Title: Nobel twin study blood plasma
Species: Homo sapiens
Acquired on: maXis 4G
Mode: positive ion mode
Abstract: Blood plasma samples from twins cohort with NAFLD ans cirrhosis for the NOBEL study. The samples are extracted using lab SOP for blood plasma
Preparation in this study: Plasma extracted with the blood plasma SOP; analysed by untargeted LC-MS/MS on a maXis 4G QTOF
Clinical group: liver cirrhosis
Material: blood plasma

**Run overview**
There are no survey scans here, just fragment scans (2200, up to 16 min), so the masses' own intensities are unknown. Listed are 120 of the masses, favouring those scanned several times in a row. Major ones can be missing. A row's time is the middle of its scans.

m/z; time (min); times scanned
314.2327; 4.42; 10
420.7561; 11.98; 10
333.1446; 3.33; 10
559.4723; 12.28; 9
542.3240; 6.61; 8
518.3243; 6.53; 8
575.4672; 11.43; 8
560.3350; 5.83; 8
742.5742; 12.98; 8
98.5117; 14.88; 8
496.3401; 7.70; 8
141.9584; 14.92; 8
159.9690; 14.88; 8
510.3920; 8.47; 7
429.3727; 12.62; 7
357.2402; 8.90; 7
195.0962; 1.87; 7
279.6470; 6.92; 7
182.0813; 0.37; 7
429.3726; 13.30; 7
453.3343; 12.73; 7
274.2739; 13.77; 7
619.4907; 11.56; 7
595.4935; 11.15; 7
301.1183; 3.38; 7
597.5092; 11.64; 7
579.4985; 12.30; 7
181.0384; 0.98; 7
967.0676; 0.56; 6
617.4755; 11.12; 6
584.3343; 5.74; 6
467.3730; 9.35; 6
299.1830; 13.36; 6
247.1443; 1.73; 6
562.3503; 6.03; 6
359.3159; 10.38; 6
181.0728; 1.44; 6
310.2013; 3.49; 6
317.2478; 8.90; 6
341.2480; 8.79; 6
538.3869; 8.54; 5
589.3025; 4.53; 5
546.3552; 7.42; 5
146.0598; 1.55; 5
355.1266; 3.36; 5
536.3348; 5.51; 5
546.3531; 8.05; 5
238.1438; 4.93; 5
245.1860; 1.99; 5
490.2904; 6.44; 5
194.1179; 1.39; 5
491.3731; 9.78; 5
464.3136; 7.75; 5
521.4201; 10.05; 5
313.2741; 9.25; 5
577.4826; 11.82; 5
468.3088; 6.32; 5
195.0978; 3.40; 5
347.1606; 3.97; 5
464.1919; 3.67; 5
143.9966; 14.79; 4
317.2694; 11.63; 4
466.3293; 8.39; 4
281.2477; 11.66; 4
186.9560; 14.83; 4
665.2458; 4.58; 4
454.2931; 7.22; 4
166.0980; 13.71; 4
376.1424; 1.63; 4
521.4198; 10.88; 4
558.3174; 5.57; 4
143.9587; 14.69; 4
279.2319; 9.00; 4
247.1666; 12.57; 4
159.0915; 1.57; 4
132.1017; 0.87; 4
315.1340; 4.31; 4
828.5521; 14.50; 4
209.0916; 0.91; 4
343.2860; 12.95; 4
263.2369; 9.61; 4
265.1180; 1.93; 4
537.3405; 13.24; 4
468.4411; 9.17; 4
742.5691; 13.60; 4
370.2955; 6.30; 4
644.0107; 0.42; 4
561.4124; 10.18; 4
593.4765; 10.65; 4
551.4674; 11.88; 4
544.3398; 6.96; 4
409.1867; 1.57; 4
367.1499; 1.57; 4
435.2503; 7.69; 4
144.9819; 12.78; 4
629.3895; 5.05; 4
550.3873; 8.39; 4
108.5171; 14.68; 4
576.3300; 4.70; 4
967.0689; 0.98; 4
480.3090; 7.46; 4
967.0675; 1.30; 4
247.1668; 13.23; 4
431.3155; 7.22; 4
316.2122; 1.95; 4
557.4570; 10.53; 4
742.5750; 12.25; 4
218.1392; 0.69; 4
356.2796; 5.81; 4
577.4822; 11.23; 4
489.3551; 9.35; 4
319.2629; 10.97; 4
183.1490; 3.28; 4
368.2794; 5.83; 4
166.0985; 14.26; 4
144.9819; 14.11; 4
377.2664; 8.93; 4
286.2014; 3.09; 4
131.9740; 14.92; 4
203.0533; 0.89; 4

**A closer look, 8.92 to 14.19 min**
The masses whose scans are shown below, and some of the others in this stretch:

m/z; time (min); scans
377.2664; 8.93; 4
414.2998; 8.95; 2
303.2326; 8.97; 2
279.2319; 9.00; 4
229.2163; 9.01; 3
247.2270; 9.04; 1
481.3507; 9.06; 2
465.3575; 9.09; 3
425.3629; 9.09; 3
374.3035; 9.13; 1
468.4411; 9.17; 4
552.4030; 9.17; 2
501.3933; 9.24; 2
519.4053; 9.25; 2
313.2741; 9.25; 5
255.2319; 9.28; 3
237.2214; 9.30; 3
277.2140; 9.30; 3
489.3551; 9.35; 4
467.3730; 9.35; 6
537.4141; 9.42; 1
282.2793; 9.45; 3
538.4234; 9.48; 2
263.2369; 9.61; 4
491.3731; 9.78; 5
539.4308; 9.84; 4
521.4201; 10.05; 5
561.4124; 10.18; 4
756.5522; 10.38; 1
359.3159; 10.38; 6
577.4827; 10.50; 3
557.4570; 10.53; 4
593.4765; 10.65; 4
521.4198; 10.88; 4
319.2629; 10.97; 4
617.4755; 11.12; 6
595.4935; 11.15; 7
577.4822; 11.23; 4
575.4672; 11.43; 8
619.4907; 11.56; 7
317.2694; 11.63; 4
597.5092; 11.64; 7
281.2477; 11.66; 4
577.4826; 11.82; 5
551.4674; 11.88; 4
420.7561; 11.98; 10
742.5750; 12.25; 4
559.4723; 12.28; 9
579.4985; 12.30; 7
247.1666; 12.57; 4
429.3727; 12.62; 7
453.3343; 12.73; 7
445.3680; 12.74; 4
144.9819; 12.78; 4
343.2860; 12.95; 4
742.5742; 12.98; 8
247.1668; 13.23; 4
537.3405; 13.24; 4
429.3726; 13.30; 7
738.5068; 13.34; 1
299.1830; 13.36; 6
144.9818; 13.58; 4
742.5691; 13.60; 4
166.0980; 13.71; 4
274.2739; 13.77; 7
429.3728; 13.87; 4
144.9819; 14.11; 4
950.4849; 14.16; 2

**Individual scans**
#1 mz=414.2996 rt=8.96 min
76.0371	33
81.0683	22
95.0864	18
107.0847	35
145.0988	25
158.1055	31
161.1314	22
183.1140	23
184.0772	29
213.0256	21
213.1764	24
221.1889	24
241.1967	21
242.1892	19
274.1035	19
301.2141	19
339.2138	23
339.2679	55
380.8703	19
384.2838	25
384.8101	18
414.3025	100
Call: Fragments with one fitting formula: 107.0847 C8H11+.

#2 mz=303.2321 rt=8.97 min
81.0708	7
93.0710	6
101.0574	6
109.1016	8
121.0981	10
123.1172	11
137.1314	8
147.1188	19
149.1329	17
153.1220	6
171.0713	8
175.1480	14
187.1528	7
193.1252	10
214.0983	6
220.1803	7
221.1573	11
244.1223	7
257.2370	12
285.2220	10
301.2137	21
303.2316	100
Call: Ion formula C20H31O2+; adduct and structure open.

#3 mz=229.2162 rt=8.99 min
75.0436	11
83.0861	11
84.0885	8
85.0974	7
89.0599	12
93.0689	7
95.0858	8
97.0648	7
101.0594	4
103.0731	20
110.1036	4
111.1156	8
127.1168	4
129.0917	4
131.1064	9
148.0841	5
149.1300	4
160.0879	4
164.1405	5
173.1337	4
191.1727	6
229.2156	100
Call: Ion formula C14H29O2+; adduct and structure open.

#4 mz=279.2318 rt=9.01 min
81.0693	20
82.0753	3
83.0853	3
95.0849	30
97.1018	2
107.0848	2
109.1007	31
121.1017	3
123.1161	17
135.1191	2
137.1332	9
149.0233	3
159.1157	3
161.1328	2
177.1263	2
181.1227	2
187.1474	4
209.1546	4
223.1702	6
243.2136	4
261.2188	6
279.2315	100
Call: Ion formula C18H31O2+; adduct and structure open. A better scan would help confirm this. (p = 0.98).
Peaks:
  m/z 279.2315 C18H31O2+ precursor
  m/z 181.1227 C11H17O2+ loss of C7H14
  m/z 177.1263 C12H17O+
  m/z 161.1328 C12H17+
  m/z 123.1161 C9H15+
  m/z 121.1017 C9H13+
  m/z 109.1007 C8H13+
  m/z 107.0848 C8H11+
  m/z 97.1018 C7H13+
  m/z 95.0849 C7H11+
  m/z 83.0853 C6H11+
  m/z 81.0693 C6H9+

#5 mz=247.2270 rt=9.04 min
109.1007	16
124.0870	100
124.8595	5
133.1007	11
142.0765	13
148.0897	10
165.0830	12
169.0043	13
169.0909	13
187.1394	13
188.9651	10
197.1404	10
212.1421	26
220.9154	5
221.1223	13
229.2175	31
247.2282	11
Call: Tentative composition C14H31O3+. This ion alone may not settle the call.

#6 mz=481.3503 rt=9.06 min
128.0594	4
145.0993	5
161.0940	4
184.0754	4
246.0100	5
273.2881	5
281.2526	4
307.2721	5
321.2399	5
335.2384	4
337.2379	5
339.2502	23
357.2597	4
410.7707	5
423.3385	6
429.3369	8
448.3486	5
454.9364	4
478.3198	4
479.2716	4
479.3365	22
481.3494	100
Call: Tentative composition C26H50NaO6+. A better scan would help confirm this.

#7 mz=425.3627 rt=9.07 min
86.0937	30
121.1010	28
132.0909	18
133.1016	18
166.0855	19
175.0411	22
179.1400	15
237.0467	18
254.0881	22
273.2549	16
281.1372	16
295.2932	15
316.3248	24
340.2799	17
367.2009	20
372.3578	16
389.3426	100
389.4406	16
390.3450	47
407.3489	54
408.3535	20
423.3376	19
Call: Tentative composition C26H49O4+. Much of the strong signal is not assigned to this ion.

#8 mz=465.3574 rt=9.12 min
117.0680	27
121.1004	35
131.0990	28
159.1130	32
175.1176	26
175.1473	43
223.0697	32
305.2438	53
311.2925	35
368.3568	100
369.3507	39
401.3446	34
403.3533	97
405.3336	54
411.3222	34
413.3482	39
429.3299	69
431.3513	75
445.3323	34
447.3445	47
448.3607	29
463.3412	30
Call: Tentative composition C28H49O5+.

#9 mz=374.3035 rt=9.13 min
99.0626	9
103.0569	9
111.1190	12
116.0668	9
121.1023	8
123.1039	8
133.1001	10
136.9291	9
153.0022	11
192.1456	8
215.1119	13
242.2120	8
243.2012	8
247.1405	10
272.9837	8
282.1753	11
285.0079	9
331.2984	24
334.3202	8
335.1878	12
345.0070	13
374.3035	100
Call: Tentative composition C22H41NNaO2+. This ion alone may not settle the call.

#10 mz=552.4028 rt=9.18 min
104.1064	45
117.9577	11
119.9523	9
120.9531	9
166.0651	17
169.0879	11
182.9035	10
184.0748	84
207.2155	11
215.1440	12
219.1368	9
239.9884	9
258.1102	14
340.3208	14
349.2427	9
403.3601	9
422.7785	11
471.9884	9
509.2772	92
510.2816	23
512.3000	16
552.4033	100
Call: Ion C28H59NO7P+, likely [M+H]+ of C28H58NO7P; structure open.

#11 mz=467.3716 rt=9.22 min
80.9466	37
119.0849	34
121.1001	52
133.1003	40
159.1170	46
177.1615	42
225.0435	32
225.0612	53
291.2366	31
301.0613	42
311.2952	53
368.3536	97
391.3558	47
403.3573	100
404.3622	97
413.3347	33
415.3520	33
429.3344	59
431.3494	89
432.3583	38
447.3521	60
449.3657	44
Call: Tentative composition C28H51O5+. A better scan would help confirm this.

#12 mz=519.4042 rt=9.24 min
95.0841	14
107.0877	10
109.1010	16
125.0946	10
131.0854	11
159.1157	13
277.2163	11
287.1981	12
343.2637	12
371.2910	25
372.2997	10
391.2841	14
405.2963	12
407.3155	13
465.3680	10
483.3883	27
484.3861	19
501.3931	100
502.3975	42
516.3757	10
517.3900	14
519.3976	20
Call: Ion formula C32H55O5+; adduct and structure open.

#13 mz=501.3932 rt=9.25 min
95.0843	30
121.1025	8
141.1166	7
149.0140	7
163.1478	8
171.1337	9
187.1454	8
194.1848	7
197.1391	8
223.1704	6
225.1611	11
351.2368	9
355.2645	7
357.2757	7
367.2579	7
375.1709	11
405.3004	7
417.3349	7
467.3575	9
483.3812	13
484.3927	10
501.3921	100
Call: Tentative composition C32H53O4+.

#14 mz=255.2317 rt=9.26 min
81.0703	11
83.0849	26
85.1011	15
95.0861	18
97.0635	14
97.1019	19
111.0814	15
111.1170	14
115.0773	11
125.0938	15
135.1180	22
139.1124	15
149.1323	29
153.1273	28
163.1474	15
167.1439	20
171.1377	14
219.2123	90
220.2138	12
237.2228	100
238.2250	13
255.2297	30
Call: Ion formula C16H31O2+; adduct and structure open. A better scan would help confirm this.

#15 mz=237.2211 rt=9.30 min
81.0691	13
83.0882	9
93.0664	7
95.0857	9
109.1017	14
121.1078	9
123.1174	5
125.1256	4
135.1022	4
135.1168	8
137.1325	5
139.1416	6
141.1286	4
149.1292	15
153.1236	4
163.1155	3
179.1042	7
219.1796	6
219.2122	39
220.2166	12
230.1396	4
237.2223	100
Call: Fragments with one fitting formula: 137.1325 C10H17+, 135.1168 C10H15+, 95.0857 C7H11+.

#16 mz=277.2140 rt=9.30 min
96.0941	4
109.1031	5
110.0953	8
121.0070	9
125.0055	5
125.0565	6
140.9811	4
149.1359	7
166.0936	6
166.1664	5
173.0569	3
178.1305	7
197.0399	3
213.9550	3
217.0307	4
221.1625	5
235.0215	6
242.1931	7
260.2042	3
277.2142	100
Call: Ion formula C16H30NaO2+; adduct and structure open. This ion alone may not settle the call.

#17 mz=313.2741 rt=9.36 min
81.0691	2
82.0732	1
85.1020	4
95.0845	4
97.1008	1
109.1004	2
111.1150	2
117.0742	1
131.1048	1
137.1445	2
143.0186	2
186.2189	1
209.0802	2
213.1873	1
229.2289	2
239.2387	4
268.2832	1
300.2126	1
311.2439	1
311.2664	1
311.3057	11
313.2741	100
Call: Tentative composition C19H37O3+. A better scan would help confirm this.

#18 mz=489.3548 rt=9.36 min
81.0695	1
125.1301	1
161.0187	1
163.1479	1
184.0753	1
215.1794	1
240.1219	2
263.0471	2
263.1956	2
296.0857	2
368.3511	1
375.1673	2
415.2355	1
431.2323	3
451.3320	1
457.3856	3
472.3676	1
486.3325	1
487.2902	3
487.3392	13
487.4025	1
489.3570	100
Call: Fragments with one fitting formula: 163.1479 C12H19+, 81.0695 C6H9+.

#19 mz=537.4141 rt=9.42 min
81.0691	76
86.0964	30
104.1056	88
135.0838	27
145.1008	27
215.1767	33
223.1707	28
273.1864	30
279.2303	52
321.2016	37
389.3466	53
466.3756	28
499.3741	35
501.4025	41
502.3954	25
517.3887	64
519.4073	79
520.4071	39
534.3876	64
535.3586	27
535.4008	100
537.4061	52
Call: Fragments with one fitting formula: 145.1008 C11H13+, 86.0964 C5H12N+. Commonly read as 86.0964 (leucine or isoleucine immonium), though other structures fit.

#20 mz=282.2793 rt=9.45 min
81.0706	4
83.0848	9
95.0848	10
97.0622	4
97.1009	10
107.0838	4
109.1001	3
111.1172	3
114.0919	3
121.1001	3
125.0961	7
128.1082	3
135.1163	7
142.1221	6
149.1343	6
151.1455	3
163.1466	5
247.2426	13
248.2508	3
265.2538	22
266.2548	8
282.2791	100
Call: Ion formula C18H36NO+; adduct and structure open.

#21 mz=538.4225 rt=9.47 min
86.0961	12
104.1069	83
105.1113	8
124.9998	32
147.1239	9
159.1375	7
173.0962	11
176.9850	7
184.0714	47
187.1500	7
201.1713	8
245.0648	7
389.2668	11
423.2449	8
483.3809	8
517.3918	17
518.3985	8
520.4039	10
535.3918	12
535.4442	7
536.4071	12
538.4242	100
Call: Ion C28H61NO6P+, likely [M+H]+ of C28H60NO6P; structure open. (p = 0.80).
Peaks:
  m/z 538.4242 C28H61NO6P+ precursor
  m/z 173.0962 C12H13O+
  m/z 159.1375 C9H19O2+
  m/z 124.9998 C2H6O4P+
  m/z 104.1069 C5H14NO+
  m/z 86.0961 C5H12N+

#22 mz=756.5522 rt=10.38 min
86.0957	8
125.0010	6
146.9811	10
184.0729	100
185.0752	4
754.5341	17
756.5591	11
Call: Ion C42H79NO8P+, likely [M+H]+ of C42H78NO8P; structure open. (p = 0.85).
Peaks:
  m/z 756.5591 C42H79NO8P+ precursor
  m/z 184.0729 C5H15NO4P+
  m/z 86.0957 C5H12N+

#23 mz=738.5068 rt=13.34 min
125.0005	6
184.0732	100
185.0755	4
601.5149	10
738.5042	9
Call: Tentative composition C39H74NNaO8P+. (p = 0.77).
Peaks:
  m/z 738.5042 C39H74NNaO8P+ precursor
  m/z 601.5149 C37H70NaO4+

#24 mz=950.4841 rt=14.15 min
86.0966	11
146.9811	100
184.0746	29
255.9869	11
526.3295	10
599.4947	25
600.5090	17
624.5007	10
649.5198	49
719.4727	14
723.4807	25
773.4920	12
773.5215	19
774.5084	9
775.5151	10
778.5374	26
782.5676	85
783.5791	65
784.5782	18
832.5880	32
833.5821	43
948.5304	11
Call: Fragments with one fitting formula: 86.0966 C5H12N+.

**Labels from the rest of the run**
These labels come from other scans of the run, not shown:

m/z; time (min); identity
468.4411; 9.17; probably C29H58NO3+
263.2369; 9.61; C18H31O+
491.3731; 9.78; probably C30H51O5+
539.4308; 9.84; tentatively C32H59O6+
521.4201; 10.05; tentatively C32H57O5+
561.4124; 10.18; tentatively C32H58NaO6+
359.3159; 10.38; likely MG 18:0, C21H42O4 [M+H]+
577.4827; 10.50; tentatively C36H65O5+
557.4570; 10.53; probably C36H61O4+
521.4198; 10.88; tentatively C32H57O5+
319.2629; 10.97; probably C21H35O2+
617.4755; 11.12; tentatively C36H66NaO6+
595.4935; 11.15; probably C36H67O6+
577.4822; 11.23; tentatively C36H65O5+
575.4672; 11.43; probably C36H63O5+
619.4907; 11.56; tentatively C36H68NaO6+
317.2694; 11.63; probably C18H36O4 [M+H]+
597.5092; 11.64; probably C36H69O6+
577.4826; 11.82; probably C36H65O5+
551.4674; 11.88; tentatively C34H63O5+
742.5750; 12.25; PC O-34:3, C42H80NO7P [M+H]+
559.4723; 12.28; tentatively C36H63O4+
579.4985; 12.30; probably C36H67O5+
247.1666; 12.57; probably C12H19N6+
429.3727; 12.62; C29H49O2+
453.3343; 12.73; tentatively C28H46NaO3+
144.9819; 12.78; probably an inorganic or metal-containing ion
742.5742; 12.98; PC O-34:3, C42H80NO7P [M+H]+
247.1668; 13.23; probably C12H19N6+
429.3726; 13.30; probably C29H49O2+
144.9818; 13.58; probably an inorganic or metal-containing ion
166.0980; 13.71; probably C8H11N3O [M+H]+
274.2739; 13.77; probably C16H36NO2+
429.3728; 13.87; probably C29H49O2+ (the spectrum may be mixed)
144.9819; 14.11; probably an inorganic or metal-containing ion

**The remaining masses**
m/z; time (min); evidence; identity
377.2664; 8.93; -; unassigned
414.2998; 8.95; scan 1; unassigned
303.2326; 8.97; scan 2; probably C20H31O2+
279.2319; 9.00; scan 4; probably C18H31O2+
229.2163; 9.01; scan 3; probably C14H29O2+
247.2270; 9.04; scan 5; tentatively C14H31O3+
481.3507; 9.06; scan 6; tentatively C26H50NaO6+
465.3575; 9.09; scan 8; tentatively C28H49O5+
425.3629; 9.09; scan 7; tentatively C26H49O4+ (the spectrum may be mixed)
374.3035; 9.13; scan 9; tentatively C22H41NNaO2+
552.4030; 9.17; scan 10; probably C28H58NO7P [M+H]+
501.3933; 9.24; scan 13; tentatively C32H53O4+
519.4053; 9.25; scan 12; probably C32H55O5+
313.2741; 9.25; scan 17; tentatively C19H37O3+
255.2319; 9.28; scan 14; probably C16H31O2+
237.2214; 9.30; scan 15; unassigned
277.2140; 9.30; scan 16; probably C16H30NaO2+
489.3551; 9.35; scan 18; unassigned
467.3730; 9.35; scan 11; tentatively C28H51O5+
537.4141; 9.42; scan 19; unassigned
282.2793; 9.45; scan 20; probably C18H36NO+
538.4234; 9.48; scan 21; probably C28H60NO6P [M+H]+
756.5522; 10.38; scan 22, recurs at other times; probably C42H78NO8P [M+H]+ (perhaps background, or a peak's tail)
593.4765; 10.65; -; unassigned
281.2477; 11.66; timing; probably [M+H-2H2O]+ of the molecule that gives 317.2694 (C18H36O4)
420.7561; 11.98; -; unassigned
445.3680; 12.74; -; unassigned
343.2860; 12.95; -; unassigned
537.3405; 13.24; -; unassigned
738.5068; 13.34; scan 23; tentatively C39H74NNaO8P+
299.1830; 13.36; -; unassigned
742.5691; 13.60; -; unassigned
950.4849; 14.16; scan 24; unassigned

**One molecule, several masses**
- At 11.63 min, 2 masses probably come from one molecule, C18H36O4: 317.2694 [M+H]+ and 281.2477 [M+H-2H2O]+.